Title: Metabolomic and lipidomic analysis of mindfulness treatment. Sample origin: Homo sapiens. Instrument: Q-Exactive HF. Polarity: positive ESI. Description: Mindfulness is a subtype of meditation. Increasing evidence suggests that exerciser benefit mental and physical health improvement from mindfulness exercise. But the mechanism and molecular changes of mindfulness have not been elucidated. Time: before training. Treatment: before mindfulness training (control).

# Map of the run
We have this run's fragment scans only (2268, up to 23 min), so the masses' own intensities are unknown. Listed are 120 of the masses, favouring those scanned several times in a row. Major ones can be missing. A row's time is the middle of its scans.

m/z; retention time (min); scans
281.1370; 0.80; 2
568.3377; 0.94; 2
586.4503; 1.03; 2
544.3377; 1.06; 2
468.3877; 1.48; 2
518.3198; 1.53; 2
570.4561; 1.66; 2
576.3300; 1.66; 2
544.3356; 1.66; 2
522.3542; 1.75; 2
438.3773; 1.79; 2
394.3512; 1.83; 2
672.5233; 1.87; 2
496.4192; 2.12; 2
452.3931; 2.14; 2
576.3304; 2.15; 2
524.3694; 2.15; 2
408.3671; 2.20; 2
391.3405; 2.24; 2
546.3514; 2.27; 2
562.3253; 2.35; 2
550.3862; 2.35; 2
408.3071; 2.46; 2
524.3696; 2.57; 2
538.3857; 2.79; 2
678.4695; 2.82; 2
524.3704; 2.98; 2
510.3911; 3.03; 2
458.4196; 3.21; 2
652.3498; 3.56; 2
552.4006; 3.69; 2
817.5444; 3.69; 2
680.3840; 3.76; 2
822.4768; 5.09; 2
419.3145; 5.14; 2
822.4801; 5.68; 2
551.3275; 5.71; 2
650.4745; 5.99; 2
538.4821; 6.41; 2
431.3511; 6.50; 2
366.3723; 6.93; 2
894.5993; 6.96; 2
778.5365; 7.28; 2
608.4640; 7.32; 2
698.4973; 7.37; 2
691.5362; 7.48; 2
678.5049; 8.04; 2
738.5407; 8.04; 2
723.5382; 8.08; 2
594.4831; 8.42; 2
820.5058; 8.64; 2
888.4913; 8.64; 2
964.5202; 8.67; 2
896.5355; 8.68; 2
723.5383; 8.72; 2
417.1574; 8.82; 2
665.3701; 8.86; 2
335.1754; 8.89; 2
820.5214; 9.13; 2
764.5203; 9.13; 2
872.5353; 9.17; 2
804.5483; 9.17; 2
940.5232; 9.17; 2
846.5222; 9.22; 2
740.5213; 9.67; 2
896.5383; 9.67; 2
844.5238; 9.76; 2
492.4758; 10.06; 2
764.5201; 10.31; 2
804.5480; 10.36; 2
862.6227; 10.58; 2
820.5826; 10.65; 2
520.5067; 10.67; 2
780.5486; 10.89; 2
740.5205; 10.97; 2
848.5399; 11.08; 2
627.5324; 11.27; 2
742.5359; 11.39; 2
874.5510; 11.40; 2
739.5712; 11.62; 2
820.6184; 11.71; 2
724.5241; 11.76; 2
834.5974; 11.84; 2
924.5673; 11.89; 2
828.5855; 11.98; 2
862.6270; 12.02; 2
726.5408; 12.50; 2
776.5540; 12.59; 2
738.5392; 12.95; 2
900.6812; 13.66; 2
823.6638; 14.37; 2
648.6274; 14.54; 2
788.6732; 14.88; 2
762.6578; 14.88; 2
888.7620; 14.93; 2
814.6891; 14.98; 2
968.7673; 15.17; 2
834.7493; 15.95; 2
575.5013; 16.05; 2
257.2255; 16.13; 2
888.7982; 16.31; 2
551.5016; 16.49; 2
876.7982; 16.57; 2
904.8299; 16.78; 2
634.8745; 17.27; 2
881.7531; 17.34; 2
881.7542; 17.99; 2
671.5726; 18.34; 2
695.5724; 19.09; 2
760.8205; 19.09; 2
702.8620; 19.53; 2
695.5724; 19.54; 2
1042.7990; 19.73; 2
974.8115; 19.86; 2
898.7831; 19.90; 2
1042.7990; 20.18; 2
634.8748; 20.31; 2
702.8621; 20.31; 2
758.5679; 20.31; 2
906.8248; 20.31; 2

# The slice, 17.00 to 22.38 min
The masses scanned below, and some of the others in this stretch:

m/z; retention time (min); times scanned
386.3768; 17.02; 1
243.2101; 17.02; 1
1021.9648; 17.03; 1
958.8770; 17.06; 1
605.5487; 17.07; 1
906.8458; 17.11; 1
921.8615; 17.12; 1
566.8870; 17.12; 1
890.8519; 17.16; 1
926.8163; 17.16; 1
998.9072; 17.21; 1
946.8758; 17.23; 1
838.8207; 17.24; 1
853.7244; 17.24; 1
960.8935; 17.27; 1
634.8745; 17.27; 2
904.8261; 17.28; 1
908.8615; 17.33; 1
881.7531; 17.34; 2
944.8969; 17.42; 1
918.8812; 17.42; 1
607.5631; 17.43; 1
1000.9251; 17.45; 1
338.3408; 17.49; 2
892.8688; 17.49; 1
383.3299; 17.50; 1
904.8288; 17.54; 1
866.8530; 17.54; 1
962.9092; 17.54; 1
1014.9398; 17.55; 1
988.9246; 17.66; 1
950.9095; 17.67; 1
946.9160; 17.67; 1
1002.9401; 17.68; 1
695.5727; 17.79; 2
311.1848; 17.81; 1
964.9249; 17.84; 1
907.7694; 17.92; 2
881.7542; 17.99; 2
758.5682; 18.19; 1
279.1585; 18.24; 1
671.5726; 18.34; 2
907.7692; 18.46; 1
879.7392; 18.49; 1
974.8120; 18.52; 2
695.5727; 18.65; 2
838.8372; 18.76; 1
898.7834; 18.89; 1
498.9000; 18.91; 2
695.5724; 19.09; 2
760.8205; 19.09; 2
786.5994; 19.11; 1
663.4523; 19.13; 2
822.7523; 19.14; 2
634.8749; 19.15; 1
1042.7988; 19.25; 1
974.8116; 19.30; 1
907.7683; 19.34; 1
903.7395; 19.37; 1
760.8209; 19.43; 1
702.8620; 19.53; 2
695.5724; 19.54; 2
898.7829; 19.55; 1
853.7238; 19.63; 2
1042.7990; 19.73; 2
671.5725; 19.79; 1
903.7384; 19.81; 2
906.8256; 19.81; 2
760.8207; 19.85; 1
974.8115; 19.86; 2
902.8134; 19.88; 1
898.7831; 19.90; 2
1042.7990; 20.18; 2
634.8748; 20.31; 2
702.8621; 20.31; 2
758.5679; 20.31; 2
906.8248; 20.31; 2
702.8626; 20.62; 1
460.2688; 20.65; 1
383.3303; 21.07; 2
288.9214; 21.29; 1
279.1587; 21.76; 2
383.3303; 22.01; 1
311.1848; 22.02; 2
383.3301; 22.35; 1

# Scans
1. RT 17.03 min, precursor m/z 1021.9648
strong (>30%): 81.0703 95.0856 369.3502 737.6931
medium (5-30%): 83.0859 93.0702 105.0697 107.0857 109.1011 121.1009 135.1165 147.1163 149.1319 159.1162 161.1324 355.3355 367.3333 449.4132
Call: Fragments with one fitting formula: 147.1163 C11H15+, 109.1011 C8H13+, 95.0856 C7H11+, 93.0702 C7H9+, 81.0703 C6H9+.

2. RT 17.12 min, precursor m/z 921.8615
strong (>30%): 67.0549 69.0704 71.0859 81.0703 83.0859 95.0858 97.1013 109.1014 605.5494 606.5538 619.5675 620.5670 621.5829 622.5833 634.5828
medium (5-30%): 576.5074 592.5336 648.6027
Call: Fragments with one fitting formula: 109.1014 C8H13+, 95.0858 C7H11+, 83.0859 C6H11+, 81.0703 C6H9+, 67.0549 C5H7+.

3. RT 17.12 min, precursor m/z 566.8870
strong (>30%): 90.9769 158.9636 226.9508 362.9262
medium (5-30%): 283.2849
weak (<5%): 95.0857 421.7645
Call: Reads as salt cluster ion.

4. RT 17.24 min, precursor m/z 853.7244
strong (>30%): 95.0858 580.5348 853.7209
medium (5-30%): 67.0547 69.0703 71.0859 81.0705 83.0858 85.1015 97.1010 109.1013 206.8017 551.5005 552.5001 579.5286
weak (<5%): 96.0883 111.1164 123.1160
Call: Fragments with one fitting formula: 109.1013 C8H13+, 95.0858 C7H11+, 81.0705 C6H9+, 71.0859 C5H11+, 67.0547 C5H7+.

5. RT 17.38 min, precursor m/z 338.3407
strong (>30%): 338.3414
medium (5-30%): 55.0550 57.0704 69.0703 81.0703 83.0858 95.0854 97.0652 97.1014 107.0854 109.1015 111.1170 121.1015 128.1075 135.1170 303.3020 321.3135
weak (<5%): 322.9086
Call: Probably FA 22:1 amide, C22H43NO, as [M+H]+.

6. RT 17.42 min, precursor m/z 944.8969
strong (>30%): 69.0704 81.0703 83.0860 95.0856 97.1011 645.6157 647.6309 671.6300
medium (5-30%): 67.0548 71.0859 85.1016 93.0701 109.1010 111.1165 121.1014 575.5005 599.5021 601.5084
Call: Ion formula probably C61H118NO5+. This scan alone may not settle the call.

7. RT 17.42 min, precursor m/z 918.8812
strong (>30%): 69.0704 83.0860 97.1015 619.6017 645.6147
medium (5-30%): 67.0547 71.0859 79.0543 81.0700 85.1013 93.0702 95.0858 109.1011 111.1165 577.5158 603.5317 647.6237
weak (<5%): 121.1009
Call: Likely formula C59H112O5 ([M+NH4]+, ion C59H116NO5+).

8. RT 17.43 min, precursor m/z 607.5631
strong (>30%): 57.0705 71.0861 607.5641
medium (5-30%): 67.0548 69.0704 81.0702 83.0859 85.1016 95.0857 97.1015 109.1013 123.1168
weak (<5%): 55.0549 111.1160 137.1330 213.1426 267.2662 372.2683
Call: Likely formula C39H76O5 ([M+H-H2O]+, ion C39H75O4+).

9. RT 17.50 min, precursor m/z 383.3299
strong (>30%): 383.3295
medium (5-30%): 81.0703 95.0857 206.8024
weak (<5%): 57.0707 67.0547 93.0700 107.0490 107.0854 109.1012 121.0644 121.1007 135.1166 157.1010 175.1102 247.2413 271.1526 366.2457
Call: Likely formula C27H42O ([M+H]+, ion C27H43O+). Likely class: Steroids and steroid derivatives.
Candidates for C27H42O [M+H]+, with the chance of each: 3,5-cholestadien-7-one, CC(C)CCCC(C)C1CCC2C3C(=O)C=C4C=CCCC4(C)C3CCC12C, p=25%; CC(C)CCCC(C)C1CCC2C3=CC=C4CC(=O)CCC4(C)C3CCC21C, p=17%; CC(C)CCCC(C)C1CCC2C3CC=C4C(=O)C=CCC4(C)C3CCC12C, p=4%; CC(C)CCCC(C)C1CCC2C3CC(=O)C4=CC=CCC4(C)C3CCC12C, p=4%; other, p=50%

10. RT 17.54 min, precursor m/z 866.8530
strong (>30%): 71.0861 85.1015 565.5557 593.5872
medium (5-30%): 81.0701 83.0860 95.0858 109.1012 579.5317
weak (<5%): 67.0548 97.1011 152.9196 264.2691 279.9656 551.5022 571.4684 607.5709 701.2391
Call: Ion formula probably C55H112NO5+.

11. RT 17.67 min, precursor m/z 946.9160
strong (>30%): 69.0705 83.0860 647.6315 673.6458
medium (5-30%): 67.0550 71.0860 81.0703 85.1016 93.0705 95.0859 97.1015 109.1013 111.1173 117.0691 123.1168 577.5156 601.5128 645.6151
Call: Composition C61H120NO5+; not identified further. Likely class: Glycerolipids.

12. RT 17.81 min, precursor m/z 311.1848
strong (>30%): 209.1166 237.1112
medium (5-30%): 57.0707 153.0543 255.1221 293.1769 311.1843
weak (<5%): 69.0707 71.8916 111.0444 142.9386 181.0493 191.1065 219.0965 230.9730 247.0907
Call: Likely formula C17H26O5 ([M+H]+, ion C17H27O5+).

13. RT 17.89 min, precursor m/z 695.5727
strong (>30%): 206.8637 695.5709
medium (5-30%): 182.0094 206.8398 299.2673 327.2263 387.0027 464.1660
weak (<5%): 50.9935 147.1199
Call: Composition C47H76NaO2+; not identified further. This ion alone may not settle the call.

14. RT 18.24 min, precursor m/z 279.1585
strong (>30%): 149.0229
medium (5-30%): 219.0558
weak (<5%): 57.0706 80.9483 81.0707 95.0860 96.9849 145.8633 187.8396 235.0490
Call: [M+H]+ of C16H22O4; a weak lead is Dibutyl phthalate, CCCCOC(=O)c1ccccc1C(=O)OCCCC or something close to it.

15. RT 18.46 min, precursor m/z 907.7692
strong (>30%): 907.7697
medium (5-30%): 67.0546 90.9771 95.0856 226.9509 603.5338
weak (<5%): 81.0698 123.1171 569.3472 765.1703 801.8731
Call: Probably HexCer 48:4;O2, C54H99NO8, as [M+NH4]+.

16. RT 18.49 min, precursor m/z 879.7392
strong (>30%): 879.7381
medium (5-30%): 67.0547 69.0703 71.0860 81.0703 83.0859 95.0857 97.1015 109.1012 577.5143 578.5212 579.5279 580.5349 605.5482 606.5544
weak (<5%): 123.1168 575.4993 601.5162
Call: Fragments with one fitting formula: 109.1012 C8H13+, 95.0857 C7H11+, 83.0859 C6H11+, 81.0703 C6H9+, 67.0547 C5H7+.

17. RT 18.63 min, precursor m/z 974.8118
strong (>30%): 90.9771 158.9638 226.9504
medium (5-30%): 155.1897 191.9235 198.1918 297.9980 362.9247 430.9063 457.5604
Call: Reads as salt cluster ion.

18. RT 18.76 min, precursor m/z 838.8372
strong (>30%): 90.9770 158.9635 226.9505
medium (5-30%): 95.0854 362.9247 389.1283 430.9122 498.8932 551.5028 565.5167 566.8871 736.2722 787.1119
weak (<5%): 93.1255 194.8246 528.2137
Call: Reads as salt cluster ion. This scan alone may not settle the call.

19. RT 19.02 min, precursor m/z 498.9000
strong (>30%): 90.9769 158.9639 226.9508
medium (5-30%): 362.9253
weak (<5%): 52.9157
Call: Reads as salt cluster ion.

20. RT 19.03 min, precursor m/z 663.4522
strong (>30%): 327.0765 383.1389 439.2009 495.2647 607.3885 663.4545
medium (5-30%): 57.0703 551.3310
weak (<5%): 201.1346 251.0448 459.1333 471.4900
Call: Ion formula probably C42H64O4P+. The call may need more than this one scan.

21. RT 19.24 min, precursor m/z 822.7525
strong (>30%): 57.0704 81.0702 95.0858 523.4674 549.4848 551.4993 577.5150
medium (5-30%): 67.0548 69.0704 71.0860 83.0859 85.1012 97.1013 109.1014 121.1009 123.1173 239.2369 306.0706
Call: Composition C51H100NO6+; not identified further.

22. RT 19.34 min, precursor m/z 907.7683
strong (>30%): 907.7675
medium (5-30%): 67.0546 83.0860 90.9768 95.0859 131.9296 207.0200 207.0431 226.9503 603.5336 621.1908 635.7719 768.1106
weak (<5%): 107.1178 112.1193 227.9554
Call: Fragments with one fitting formula: 95.0859 C7H11+, 83.0860 C6H11+, 67.0546 C5H7+.

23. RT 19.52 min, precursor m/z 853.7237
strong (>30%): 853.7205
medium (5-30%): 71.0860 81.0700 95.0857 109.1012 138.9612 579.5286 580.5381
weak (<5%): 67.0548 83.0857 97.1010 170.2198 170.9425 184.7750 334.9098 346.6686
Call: Fragments with one fitting formula: 109.1012 C8H13+, 97.1010 C7H13+, 95.0857 C7H11+, 81.0700 C6H9+, 71.0860 C5H11+.

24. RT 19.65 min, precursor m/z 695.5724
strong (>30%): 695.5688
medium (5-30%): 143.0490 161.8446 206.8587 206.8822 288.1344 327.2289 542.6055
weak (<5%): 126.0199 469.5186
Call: Reads as inorganic or metal-containing ion.

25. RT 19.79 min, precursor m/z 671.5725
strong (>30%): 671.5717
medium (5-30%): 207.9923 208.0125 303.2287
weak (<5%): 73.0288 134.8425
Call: Ion formula probably C45H76NaO2+. This scan alone may not settle the call.

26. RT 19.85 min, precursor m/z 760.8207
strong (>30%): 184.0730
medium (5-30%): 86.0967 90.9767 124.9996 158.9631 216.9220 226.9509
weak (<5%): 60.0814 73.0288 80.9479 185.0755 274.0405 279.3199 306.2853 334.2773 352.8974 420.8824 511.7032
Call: Probably not a sample metabolite as such: salt cluster ion, C10H10O20ClNa12+.

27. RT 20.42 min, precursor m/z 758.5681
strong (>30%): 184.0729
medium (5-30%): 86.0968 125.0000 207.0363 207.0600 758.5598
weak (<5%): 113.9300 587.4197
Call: [M+H]+ of PC 34:2, C42H80NO8P (rule-based lipid annotation).

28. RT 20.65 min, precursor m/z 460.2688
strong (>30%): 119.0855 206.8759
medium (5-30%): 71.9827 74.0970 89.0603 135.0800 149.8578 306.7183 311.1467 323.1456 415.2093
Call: Fragments with one fitting formula: 119.0855 C9H11+, 89.0603 C4H9O2+, 74.0970 C4H12N+.

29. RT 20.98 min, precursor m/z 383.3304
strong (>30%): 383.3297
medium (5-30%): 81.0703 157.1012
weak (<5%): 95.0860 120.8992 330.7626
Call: Composition C27H43O+; not identified further.
Candidates, with the chance of each: 3,5-cholestadien-7-one, CC(C)CCCC(C)C1CCC2C3C(=O)C=C4C=CCCC4(C)C3CCC12C as [M+H]+, p=35%; CC(C)CCCC(C)C1CCC2C3C(C=O)=C4C=CCCC4(C)C3CCC12C as [M+H]+, p=13%; 7-Oxocholesterol, CC(C)CCCC(C)C1CCC2C3C(=O)C=C4CC(O)CCC4(C)C3CCC12C as [M+H-H2O]+, p=9%; other, p=43%

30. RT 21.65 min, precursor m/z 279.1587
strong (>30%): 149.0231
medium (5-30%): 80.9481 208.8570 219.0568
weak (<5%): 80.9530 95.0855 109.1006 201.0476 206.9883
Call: Likely formula C16H22O4 ([M+H]+, ion C16H23O4+).

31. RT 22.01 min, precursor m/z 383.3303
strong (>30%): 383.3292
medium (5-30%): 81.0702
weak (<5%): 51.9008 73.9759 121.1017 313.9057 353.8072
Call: Ion formula probably C27H43O+.
Candidates for C27H42O [M+H]+, with the chance of each: 3,5-cholestadien-7-one, CC(C)CCCC(C)C1CCC2C3C(=O)C=C4C=CCCC4(C)C3CCC12C, p=38%; other, p=62%

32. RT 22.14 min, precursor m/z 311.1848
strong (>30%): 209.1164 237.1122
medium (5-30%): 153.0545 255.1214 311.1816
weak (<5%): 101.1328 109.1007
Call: Likely formula C17H26O5 ([M+H]+, ion C17H27O5+).

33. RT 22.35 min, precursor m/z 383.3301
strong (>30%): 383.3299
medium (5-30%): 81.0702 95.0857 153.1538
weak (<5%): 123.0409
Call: Composition C27H43O+; not identified further.
Candidates for C27H42O [M+H]+, with the chance of each: 3,5-cholestadien-7-one, CC(C)CCCC(C)C1CCC2C3C(=O)C=C4C=CCCC4(C)C3CCC12C, p=33%; CC(C)CCCC(C)C1CCC2C3C(C=O)=C4C=CCCC4(C)C3CCC12C, p=20%; CC(C)CCCC(C)C1CCC2C3CC=C4C(=O)C=CCC4(C)C3CCC12C, p=6%; other, p=41%

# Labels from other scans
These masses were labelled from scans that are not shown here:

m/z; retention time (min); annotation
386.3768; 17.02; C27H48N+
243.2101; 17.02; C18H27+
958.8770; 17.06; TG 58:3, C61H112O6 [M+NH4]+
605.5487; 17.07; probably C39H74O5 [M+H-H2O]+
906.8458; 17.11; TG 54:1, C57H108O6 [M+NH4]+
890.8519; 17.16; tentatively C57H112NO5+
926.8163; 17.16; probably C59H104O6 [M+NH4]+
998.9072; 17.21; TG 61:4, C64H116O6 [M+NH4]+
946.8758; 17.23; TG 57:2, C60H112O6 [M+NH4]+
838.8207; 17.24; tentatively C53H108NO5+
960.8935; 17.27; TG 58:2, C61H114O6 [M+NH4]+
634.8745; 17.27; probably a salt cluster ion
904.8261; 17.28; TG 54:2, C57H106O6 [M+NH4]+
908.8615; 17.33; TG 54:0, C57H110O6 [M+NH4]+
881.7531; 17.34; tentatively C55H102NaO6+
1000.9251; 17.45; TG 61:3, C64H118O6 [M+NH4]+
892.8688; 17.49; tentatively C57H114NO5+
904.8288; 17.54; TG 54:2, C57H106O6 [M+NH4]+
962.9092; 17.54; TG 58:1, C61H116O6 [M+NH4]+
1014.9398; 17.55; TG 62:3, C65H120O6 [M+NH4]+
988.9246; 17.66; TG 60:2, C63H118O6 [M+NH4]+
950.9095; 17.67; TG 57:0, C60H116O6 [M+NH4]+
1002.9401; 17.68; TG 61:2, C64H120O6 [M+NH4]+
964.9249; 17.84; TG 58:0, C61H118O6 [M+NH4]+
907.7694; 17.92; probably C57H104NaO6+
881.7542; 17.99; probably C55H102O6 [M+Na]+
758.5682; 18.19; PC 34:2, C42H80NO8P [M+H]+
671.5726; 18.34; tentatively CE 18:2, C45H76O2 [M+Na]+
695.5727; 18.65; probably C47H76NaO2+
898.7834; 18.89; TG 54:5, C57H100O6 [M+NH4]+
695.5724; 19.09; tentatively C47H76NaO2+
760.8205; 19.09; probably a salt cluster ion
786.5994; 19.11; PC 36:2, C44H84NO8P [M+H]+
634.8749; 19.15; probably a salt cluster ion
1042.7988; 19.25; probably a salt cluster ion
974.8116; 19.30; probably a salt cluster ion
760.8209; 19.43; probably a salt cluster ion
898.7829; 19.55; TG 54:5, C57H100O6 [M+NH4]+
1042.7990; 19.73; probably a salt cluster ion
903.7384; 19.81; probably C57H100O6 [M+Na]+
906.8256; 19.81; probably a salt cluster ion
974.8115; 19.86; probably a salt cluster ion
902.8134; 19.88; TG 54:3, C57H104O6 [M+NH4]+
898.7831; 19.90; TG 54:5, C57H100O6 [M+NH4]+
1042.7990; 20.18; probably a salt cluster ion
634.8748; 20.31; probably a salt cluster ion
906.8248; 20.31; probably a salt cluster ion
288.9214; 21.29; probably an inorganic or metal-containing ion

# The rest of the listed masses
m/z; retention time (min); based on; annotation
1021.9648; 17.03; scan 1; unknown
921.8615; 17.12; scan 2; unknown
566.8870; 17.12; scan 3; probably a salt cluster ion
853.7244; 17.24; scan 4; unknown
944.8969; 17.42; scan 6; tentatively C61H118NO5+
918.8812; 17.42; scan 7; probably C59H112O5 [M+NH4]+
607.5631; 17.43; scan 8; probably C39H76O5 [M+H-H2O]+
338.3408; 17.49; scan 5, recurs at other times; likely FA 22:1 amide, C22H43NO [M+H]+, usually a lab contaminant (perhaps background, or a peak's tail)
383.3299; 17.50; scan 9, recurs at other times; probably C27H42O [M+H]+ (perhaps background, or a peak's tail)
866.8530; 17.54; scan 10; tentatively C55H112NO5+
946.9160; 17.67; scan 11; C61H120NO5+
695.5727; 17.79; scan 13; probably C47H76NaO2+
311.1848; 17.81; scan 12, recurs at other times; probably C17H26O5 [M+H]+ (perhaps background, or a peak's tail)
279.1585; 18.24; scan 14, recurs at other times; tentatively Dibutyl phthalate or an isomer, C16H22O4 [M+H]+, usually a lab contaminant (perhaps background, or a peak's tail)
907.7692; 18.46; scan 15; likely HexCer 48:4;O2, C54H99NO8 [M+NH4]+
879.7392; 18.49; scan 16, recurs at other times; unknown (perhaps background, or a peak's tail)
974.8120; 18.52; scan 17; probably a salt cluster ion
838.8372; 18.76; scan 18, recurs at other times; probably a salt cluster ion (perhaps background, or a peak's tail)
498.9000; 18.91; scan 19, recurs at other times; probably a salt cluster ion (perhaps background, or a peak's tail)
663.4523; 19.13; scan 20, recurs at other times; tentatively C42H64O4P+ (perhaps background, or a peak's tail)
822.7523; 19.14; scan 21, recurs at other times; probably C51H100NO6+ (perhaps background, or a peak's tail)
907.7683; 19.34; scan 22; unknown
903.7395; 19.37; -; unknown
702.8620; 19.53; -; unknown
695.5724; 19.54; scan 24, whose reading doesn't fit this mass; unknown
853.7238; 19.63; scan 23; unknown
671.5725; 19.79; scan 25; tentatively C45H76NaO2+
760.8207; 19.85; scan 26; probably a salt cluster ion
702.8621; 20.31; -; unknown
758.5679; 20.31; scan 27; PC 34:2, C42H80NO8P [M+H]+
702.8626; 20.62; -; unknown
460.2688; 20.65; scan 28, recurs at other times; unknown (perhaps background, or a peak's tail)
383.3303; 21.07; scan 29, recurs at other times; C27H43O+ (perhaps background, or a peak's tail)
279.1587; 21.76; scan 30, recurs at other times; probably C16H22O4 [M+H]+ (perhaps background, or a peak's tail)
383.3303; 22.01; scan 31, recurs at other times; tentatively C27H43O+ (perhaps background, or a peak's tail)
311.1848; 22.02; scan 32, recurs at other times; probably C17H26O5 [M+H]+ (perhaps background, or a peak's tail)
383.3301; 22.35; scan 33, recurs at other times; C27H43O+ (perhaps background, or a peak's tail)